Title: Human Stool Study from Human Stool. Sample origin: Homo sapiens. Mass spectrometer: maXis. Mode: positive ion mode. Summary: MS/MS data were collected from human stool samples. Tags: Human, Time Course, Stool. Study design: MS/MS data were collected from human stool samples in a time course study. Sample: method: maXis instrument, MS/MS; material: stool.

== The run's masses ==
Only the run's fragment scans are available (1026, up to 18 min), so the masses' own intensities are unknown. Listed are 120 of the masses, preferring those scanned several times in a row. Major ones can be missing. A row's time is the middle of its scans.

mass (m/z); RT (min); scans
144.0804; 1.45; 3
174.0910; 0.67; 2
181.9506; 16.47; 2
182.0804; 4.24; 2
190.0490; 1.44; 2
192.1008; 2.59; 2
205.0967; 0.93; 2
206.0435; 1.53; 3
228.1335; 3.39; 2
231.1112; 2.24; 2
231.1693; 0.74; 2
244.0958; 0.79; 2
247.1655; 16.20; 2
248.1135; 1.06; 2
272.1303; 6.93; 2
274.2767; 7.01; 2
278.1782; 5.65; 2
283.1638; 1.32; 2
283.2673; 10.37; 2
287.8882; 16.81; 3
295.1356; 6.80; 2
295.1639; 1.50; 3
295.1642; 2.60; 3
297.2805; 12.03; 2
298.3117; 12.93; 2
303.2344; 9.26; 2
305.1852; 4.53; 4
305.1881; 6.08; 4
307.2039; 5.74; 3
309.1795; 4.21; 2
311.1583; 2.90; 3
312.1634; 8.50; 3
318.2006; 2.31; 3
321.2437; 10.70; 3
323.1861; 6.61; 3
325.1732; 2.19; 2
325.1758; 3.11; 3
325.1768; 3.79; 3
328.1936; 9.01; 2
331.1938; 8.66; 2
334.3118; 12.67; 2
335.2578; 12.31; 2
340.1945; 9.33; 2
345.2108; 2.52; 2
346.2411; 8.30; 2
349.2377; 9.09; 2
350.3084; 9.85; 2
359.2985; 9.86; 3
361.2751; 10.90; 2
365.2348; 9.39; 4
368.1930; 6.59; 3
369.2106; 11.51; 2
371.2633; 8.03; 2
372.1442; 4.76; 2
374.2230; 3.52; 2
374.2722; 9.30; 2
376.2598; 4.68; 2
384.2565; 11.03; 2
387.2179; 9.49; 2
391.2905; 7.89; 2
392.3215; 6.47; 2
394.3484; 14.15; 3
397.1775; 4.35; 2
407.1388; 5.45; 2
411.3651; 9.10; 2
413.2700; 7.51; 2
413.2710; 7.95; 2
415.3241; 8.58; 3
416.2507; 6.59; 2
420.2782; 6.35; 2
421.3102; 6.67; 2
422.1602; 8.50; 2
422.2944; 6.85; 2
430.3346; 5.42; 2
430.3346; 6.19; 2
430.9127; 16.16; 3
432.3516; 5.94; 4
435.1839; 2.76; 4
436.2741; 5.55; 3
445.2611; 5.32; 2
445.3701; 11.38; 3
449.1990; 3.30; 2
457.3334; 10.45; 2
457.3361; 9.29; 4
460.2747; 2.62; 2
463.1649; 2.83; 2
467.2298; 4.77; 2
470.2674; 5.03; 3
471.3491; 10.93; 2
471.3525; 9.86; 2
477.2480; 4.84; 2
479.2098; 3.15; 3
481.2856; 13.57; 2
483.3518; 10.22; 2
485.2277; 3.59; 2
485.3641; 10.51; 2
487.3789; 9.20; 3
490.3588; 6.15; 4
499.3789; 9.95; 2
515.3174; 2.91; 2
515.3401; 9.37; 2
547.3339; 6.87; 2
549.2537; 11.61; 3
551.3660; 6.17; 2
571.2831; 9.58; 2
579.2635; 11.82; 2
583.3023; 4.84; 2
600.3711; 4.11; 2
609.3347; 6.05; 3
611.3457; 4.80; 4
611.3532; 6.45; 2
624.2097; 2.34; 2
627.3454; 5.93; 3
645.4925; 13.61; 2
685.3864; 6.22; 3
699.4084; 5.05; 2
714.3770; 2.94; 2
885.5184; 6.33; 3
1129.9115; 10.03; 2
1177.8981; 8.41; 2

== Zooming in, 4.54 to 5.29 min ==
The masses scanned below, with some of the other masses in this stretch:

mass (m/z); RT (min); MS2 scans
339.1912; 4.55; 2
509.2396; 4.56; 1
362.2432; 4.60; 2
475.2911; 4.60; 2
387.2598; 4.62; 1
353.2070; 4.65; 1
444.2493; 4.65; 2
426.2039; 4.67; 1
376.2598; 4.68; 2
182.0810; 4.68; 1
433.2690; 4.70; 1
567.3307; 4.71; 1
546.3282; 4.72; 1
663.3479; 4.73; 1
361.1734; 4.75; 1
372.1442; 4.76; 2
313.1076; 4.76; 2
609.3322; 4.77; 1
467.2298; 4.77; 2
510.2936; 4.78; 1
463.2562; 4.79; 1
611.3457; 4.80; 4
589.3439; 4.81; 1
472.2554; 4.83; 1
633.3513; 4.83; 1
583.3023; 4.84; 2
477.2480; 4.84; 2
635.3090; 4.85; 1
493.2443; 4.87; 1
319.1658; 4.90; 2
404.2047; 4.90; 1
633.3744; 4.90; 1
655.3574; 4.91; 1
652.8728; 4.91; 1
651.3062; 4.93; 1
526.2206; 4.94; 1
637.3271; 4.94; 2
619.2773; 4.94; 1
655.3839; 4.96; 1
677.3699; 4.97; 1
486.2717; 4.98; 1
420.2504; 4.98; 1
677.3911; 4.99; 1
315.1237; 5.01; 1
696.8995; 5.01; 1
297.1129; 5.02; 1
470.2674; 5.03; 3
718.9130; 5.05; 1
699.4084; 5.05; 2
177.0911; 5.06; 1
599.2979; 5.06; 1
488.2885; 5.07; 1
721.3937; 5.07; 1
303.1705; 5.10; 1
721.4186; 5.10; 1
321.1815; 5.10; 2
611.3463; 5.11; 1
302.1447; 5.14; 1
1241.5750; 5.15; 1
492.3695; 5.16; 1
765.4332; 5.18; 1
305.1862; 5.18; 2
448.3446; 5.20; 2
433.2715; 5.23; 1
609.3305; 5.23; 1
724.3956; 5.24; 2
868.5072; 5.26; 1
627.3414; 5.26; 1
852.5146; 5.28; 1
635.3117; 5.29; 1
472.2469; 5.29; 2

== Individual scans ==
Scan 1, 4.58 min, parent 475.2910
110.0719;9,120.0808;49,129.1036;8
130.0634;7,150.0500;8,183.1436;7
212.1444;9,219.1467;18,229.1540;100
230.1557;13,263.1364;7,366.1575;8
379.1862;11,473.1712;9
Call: Tentative composition C25H39N4O5+. A better scan would help confirm this.

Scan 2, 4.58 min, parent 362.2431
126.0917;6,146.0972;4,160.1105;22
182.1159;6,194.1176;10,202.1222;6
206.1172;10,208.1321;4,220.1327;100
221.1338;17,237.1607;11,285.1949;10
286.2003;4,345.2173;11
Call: Tentative composition C20H32N3O3+.
Assigned peaks: 126.0917 = C7H12NO+; 146.0972 = C10H12N+; 194.1176 = C11H16NO2+; 202.1222 = C13H16NO+; 206.1172 = C12H16NO2+; 220.1327 = C13H18NO2+; 237.1607 = C13H21N2O2+; 345.2173 = C20H29N2O3+ (loss of NH3)

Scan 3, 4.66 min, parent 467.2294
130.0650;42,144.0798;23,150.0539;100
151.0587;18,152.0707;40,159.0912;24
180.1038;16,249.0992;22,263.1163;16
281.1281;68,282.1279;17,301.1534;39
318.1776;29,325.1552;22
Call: Tentative composition C25H31N4O5+.
Assigned peaks: 130.0650 = C9H8N+; 152.0707 = C8H10NO2+; 180.1038 = C10H14NO2+; 249.0992 = C11H13N4O3+; 263.1163 = C12H15N4O3+; 281.1281 = C17H17N2O2+; 282.1279 = C18H18O3+•; 301.1534 = C12H21N4O5+; 325.1552 = C19H21N2O3+

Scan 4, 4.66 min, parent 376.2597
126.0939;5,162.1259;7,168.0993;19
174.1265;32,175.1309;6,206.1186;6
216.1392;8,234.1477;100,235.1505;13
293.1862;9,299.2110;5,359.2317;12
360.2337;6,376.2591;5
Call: Losses from the precursor: NH3 to 359.2317. Tentative formulas, best first: C19H35N3NaO3+, score 0.17. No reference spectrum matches.

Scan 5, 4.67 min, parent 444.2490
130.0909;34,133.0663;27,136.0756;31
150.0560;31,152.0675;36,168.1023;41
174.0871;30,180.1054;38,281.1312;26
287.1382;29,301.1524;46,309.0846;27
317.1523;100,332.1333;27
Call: Tentative composition C24H34N3O5+. A better scan would help confirm this.
Assigned peaks: 133.0663 = C9H9O+; 136.0756 = C8H10NO+; 150.0560 = C8H8NO2+; 152.0675 = C3H10N3O4+; 168.1023 = C9H14NO2+; 174.0871 = C6H12N3O3+; 281.1312 = C17H17N2O2+; 317.1523 = C17H21N2O4+

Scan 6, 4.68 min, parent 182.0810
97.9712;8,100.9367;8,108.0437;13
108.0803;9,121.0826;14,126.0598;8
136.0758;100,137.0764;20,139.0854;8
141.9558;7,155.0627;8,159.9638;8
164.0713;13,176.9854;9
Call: Losses from the precursor: CH2O2 to 136.0758. Formula: undetermined. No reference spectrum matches.

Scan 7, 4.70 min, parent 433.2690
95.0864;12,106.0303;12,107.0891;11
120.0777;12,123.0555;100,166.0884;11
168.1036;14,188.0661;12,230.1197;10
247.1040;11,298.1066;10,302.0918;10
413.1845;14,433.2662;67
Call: By mass alone: 95.0864 C7H11+. Formula: undetermined. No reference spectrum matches.

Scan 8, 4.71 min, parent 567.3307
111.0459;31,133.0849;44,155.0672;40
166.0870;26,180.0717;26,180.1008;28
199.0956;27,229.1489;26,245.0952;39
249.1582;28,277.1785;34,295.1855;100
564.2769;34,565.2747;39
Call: Formula: undetermined. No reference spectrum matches.

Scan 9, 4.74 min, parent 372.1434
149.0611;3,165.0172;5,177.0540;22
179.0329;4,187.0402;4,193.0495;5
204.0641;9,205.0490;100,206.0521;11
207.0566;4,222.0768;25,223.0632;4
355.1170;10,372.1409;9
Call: Tentative formulas, best first: C15H22N3O8+, score 0.65. If C15H22N3O8+: peaks explained: 355.1170 C15H19N2O8+, 222.0768 C11H12NO4+, 187.0402 C11H7O3+. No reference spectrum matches.

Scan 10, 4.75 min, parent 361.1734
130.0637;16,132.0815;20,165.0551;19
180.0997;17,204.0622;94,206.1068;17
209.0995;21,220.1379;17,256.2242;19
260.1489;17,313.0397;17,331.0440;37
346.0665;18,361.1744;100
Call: By mass alone: 132.0815 C9H10N+. Formula: undetermined. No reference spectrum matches.

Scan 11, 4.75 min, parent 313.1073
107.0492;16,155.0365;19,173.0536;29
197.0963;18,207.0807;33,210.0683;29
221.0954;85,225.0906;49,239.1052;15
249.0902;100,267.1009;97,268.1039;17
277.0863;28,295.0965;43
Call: Losses from the precursor: H2O to 295.0965, 2 H2O to 277.0863, CH2O2 to 267.1009, CH2O2 + H2O to 249.0902. Formula: undetermined. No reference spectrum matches.

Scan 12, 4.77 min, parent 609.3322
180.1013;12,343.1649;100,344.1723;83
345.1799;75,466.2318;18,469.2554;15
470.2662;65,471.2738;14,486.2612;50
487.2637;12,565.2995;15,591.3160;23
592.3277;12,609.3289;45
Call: Tentative composition C33H45N4O7+.
Assigned peaks: 344.1723 = C16H26NO7+; 345.1799 = C14H25N4O6+; 470.2662 = C26H36N3O5+; 471.2738 = C28H39O6+; 486.2612 = C26H36N3O6+; 592.3277 = C33H44N4O6+•; 609.3289 = C33H45N4O7+ (precursor)

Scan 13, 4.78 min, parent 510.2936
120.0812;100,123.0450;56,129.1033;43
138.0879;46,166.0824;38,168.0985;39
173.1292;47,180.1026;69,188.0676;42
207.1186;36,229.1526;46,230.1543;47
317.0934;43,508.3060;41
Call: By mass alone: 120.0812 C8H10N+. Often a marker: 120.0812 (phenylalanine immonium); isomers are possible. Formula: undetermined. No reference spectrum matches.

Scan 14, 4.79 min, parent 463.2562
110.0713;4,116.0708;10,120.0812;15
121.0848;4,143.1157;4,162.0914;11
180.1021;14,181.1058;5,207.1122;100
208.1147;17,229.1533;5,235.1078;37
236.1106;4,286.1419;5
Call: By mass alone: 120.0812 C8H10N+, 116.0708 C5H10NO2+. Often a marker: 120.0812 (phenylalanine immonium); isomers are possible. Formula: undetermined. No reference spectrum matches.

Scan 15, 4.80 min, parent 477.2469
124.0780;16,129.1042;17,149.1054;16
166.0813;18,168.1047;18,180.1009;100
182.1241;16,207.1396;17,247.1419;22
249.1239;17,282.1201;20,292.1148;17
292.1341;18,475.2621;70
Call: Formula: undetermined. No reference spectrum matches.

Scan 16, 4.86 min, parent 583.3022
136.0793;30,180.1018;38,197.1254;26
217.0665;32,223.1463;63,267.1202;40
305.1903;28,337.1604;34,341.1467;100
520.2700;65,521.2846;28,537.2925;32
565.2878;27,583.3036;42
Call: Losses from the precursor: H2O to 565.2878, CH2O2 to 537.2925. Tentative formulas, best first: C27H43N4O10+, score 0.15. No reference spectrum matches.

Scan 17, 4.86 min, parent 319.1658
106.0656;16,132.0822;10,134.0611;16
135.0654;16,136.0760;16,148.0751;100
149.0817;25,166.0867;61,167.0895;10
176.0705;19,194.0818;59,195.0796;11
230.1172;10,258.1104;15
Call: C17H23N2O4+; most likely C17H22N2O4 as [M+H]+. No structure assigned.
Assigned peaks: 106.0656 = C7H8N+; 132.0822 = C9H10N+; 134.0611 = C8H8NO+; 135.0654 = C5H11O4+; 136.0760 = C8H10NO+; 149.0817 = C6H13O4+; 166.0867 = C9H12NO2+; 176.0705 = C10H10NO2+; 194.0818 = C10H12NO3+; 230.1172 = C14H16NO2+ (loss of C3H7NO2)

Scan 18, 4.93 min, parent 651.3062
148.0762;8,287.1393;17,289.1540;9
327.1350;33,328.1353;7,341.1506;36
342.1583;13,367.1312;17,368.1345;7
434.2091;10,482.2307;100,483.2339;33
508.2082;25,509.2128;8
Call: C34H43N4O9+; most likely C34H42N4O9 as [M+H]+. No structure assigned.
Assigned peaks: 148.0762 = C9H10NO+; 287.1393 = C16H19N2O3+; 327.1350 = C18H19N2O4+; 341.1506 = C19H21N2O4+; 342.1583 = C16H24NO7+; 367.1312 = C20H19N2O5+; 434.2091 = C25H28N3O4+; 482.2307 = C26H32N3O6+; 508.2082 = C27H30N3O7+

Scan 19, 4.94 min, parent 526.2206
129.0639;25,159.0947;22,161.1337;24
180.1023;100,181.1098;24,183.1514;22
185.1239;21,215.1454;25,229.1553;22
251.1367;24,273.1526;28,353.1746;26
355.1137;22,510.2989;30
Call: By mass alone: 161.1337 C12H17+. Formula: undetermined. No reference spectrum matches.

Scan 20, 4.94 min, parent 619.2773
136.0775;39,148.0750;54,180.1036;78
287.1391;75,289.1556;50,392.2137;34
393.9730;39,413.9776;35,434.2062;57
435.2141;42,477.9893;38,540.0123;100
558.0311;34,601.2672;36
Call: Losses from the precursor: H2O to 601.2672. By mass alone: 136.0775 C8H10NO+. Often a marker: 136.0775 (tyrosine immonium); isomers are possible. Formula: undetermined. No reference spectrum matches.

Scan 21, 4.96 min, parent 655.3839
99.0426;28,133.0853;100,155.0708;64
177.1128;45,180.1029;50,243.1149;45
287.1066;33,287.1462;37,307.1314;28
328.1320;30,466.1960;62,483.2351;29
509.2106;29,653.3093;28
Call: Formula: undetermined. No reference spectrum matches.

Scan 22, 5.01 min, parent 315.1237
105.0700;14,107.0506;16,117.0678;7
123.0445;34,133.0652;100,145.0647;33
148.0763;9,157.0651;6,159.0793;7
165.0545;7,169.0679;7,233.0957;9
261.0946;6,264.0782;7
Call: C18H19O5+; most likely C18H18O5 as [M+H]+. No structure assigned. Likely class: Furanoid lignans.
Assigned peaks: 105.0700 = C8H9+; 107.0506 = C7H7O+; 123.0445 = C7H7O2+; 133.0652 = C9H9O+; 145.0647 = C10H9O+; 157.0651 = C11H9O+; 165.0545 = C9H9O3+; 233.0957 = C17H13O+

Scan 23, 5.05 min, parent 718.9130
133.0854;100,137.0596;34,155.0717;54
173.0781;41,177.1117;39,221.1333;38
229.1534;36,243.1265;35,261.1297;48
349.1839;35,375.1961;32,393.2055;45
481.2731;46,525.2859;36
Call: By mass alone: 155.0717 C8H11O3+. Formula: undetermined. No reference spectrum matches.

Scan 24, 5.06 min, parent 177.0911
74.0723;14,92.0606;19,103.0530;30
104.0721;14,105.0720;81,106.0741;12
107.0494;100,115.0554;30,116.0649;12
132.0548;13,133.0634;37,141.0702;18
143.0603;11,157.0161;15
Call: Tentative composition C11H13O2+.

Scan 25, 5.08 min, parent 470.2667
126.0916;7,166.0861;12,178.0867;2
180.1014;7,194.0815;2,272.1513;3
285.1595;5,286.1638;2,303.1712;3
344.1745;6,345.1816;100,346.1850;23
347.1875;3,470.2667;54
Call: Ion formula C26H36N3O5+; adduct and structure open. Possibly formed in the source.
Assigned peaks: 126.0916 = C7H12NO+; 166.0861 = C9H12NO2+; 285.1595 = C17H21N2O2+; 345.1816 = C19H25N2O4+; 470.2667 = C26H36N3O5+ (precursor)

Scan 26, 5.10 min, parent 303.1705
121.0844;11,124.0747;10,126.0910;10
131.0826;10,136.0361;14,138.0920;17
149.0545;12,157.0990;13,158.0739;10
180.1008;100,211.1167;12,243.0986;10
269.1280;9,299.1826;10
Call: Tentative composition C17H23N2O3+. A better scan would help confirm this.

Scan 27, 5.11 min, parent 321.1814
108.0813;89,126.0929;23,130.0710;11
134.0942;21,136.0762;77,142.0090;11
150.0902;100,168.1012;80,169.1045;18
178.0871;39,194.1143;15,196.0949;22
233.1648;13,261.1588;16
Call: C17H25N2O4+; most likely C17H24N2O4 as [M+H]+. No structure assigned.
Assigned peaks: 108.0813 = C7H10N+; 126.0929 = C7H12NO+; 136.0762 = C8H10NO+; 178.0871 = C10H12NO2+; 233.1648 = C14H21N2O+ (loss of C3H4O3)

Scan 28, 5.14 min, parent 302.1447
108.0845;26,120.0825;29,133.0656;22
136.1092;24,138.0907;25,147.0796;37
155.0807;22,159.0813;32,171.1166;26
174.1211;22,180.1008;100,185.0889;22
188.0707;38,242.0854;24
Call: By mass alone: 120.0825 C8H10N+. Often a marker: 120.0825 (phenylalanine immonium); isomers are possible. Formula: undetermined. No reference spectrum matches.

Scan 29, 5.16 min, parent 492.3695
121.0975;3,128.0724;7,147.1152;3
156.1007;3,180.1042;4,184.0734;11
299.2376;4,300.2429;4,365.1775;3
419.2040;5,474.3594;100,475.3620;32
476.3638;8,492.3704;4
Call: C29H50NO5+; most likely C29H49NO5 as [M+H]+. No structure assigned. Likely class: Steroids and steroid derivatives. A better scan would help confirm this.
Assigned peaks: 128.0724 = C6H10NO2+; 299.2376 = C21H31O+; 474.3594 = C29H48NO4+ (loss of H2O); 492.3704 = C29H50NO5+ (precursor)

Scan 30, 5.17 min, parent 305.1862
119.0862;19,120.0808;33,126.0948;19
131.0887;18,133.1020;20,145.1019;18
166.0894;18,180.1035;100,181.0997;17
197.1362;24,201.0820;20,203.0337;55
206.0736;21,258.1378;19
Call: By mass alone: 145.1019 C11H13+, 133.1020 C10H13+, 120.0808 C8H10N+, 119.0862 C9H11+. Often a marker: 120.0808 (phenylalanine immonium); isomers are possible. Formula: undetermined. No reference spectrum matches.

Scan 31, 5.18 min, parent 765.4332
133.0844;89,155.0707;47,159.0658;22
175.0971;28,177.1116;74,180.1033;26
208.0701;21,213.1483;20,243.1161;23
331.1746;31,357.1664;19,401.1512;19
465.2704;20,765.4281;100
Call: Tentative composition C37H65O16+. A better scan would help confirm this.

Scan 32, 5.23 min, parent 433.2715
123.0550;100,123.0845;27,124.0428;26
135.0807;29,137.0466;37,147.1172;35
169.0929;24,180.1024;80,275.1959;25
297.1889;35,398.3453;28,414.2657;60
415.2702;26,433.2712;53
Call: By mass alone: 147.1172 C11H15+. Formula: undetermined. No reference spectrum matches.

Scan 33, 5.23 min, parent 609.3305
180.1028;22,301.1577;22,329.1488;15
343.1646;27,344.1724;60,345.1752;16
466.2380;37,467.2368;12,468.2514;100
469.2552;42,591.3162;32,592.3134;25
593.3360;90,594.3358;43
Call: C33H45N4O7+; most likely C33H44N4O7 as [M+H]+. No structure assigned. Likely class: Tetrapyrroles and derivatives.
Structure candidates for C33H44N4O7 [M+H]+, most likely first: 0.15 C=CC1=C(C)C(Cc2[nH]c(Cc3[nH]c(CC4NC(=O)C(C)C4CCO)c(C)c3CCC(=O)O)c(CCC(=O)O)c2C)NC1=O; 0.03 C=CC1=C(C)C(C(O)C2NC(=Cc3[nH]c(CC4NC(=O)C(C)C4CC)c(C)c3CCC(=O)O)C(CCC(=O)O)=C2C)NC1=O (in silico); 0.82 none of these
Assigned peaks: 180.1028 = C10H14NO2+; 301.1577 = C17H21N2O3+; 344.1724 = C16H26NO7+; 467.2368 = C30H31N2O3+; 468.2514 = C26H34N3O5+

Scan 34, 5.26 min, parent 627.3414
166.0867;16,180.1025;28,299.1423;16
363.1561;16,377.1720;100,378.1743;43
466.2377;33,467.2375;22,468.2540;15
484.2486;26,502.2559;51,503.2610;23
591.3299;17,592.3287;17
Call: C33H47N4O8+; most likely C33H46N4O8 as [M+H]+. No structure assigned. Likely class: Tetrapyrroles and derivatives. A better scan would help confirm this.
Assigned peaks: 166.0867 = C9H12NO2+; 180.1025 = C10H14NO2+; 299.1423 = C17H19N2O3+; 363.1561 = C18H23N2O6+; 377.1720 = C19H25N2O6+; 467.2375 = C30H31N2O3+; 502.2559 = C26H36N3O7+; 592.3287 = C33H44N4O6+•

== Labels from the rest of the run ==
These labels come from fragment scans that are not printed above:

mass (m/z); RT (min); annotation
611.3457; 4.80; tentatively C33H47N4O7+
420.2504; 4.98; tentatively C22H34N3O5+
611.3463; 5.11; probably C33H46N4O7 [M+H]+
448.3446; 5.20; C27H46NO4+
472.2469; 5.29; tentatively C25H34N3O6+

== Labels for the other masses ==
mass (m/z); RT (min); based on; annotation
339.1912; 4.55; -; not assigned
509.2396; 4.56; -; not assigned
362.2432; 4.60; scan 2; tentatively C20H32N3O3+
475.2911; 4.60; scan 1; tentatively C25H39N4O5+
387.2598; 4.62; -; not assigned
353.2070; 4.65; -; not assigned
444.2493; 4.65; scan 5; tentatively C24H34N3O5+
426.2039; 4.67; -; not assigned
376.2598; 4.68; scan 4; not assigned
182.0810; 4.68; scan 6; not assigned
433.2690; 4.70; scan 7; not assigned
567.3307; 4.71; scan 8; not assigned
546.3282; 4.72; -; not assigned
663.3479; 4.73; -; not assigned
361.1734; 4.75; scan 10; not assigned
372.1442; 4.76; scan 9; not assigned
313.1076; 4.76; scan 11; not assigned
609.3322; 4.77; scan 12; tentatively C33H45N4O7+
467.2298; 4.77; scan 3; tentatively C25H31N4O5+
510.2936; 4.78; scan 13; not assigned
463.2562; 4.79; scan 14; not assigned
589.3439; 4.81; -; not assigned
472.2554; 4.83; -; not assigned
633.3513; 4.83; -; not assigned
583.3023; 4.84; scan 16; not assigned
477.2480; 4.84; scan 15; not assigned
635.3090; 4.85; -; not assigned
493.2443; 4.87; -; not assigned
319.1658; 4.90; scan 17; probably C17H22N2O4 [M+H]+
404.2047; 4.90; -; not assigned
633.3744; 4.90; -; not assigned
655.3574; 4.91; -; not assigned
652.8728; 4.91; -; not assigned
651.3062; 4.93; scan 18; probably C34H42N4O9 [M+H]+
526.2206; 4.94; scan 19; not assigned
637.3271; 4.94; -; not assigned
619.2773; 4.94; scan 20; not assigned
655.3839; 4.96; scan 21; not assigned
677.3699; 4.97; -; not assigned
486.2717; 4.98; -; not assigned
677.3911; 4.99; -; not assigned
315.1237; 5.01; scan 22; probably C18H18O5 [M+H]+
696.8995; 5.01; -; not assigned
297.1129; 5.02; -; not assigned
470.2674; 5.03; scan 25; probably C26H36N3O5+
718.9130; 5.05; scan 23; not assigned
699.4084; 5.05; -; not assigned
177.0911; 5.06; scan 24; tentatively C11H13O2+
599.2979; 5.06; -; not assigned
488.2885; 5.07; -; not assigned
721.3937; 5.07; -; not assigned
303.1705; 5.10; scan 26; tentatively C17H23N2O3+
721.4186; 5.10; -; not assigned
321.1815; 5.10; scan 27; probably C17H24N2O4 [M+H]+
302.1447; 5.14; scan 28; not assigned
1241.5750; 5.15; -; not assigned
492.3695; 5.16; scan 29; probably C29H49NO5 [M+H]+
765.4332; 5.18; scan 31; tentatively C37H65O16+
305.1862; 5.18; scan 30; not assigned
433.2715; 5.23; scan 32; not assigned
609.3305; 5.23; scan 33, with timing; probably [M+H-H2O]+ of the molecule that gives 627.3414 (C33H46N4O8)
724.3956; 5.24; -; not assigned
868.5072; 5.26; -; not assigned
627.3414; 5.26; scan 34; probably C33H46N4O8 [M+H]+
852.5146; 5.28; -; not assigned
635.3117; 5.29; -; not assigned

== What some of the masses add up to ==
- At 5.26 min, 2 masses probably come from one molecule, C33H46N4O8: 627.3414 [M+H]+ and 609.3305 [M+H-H2O]+.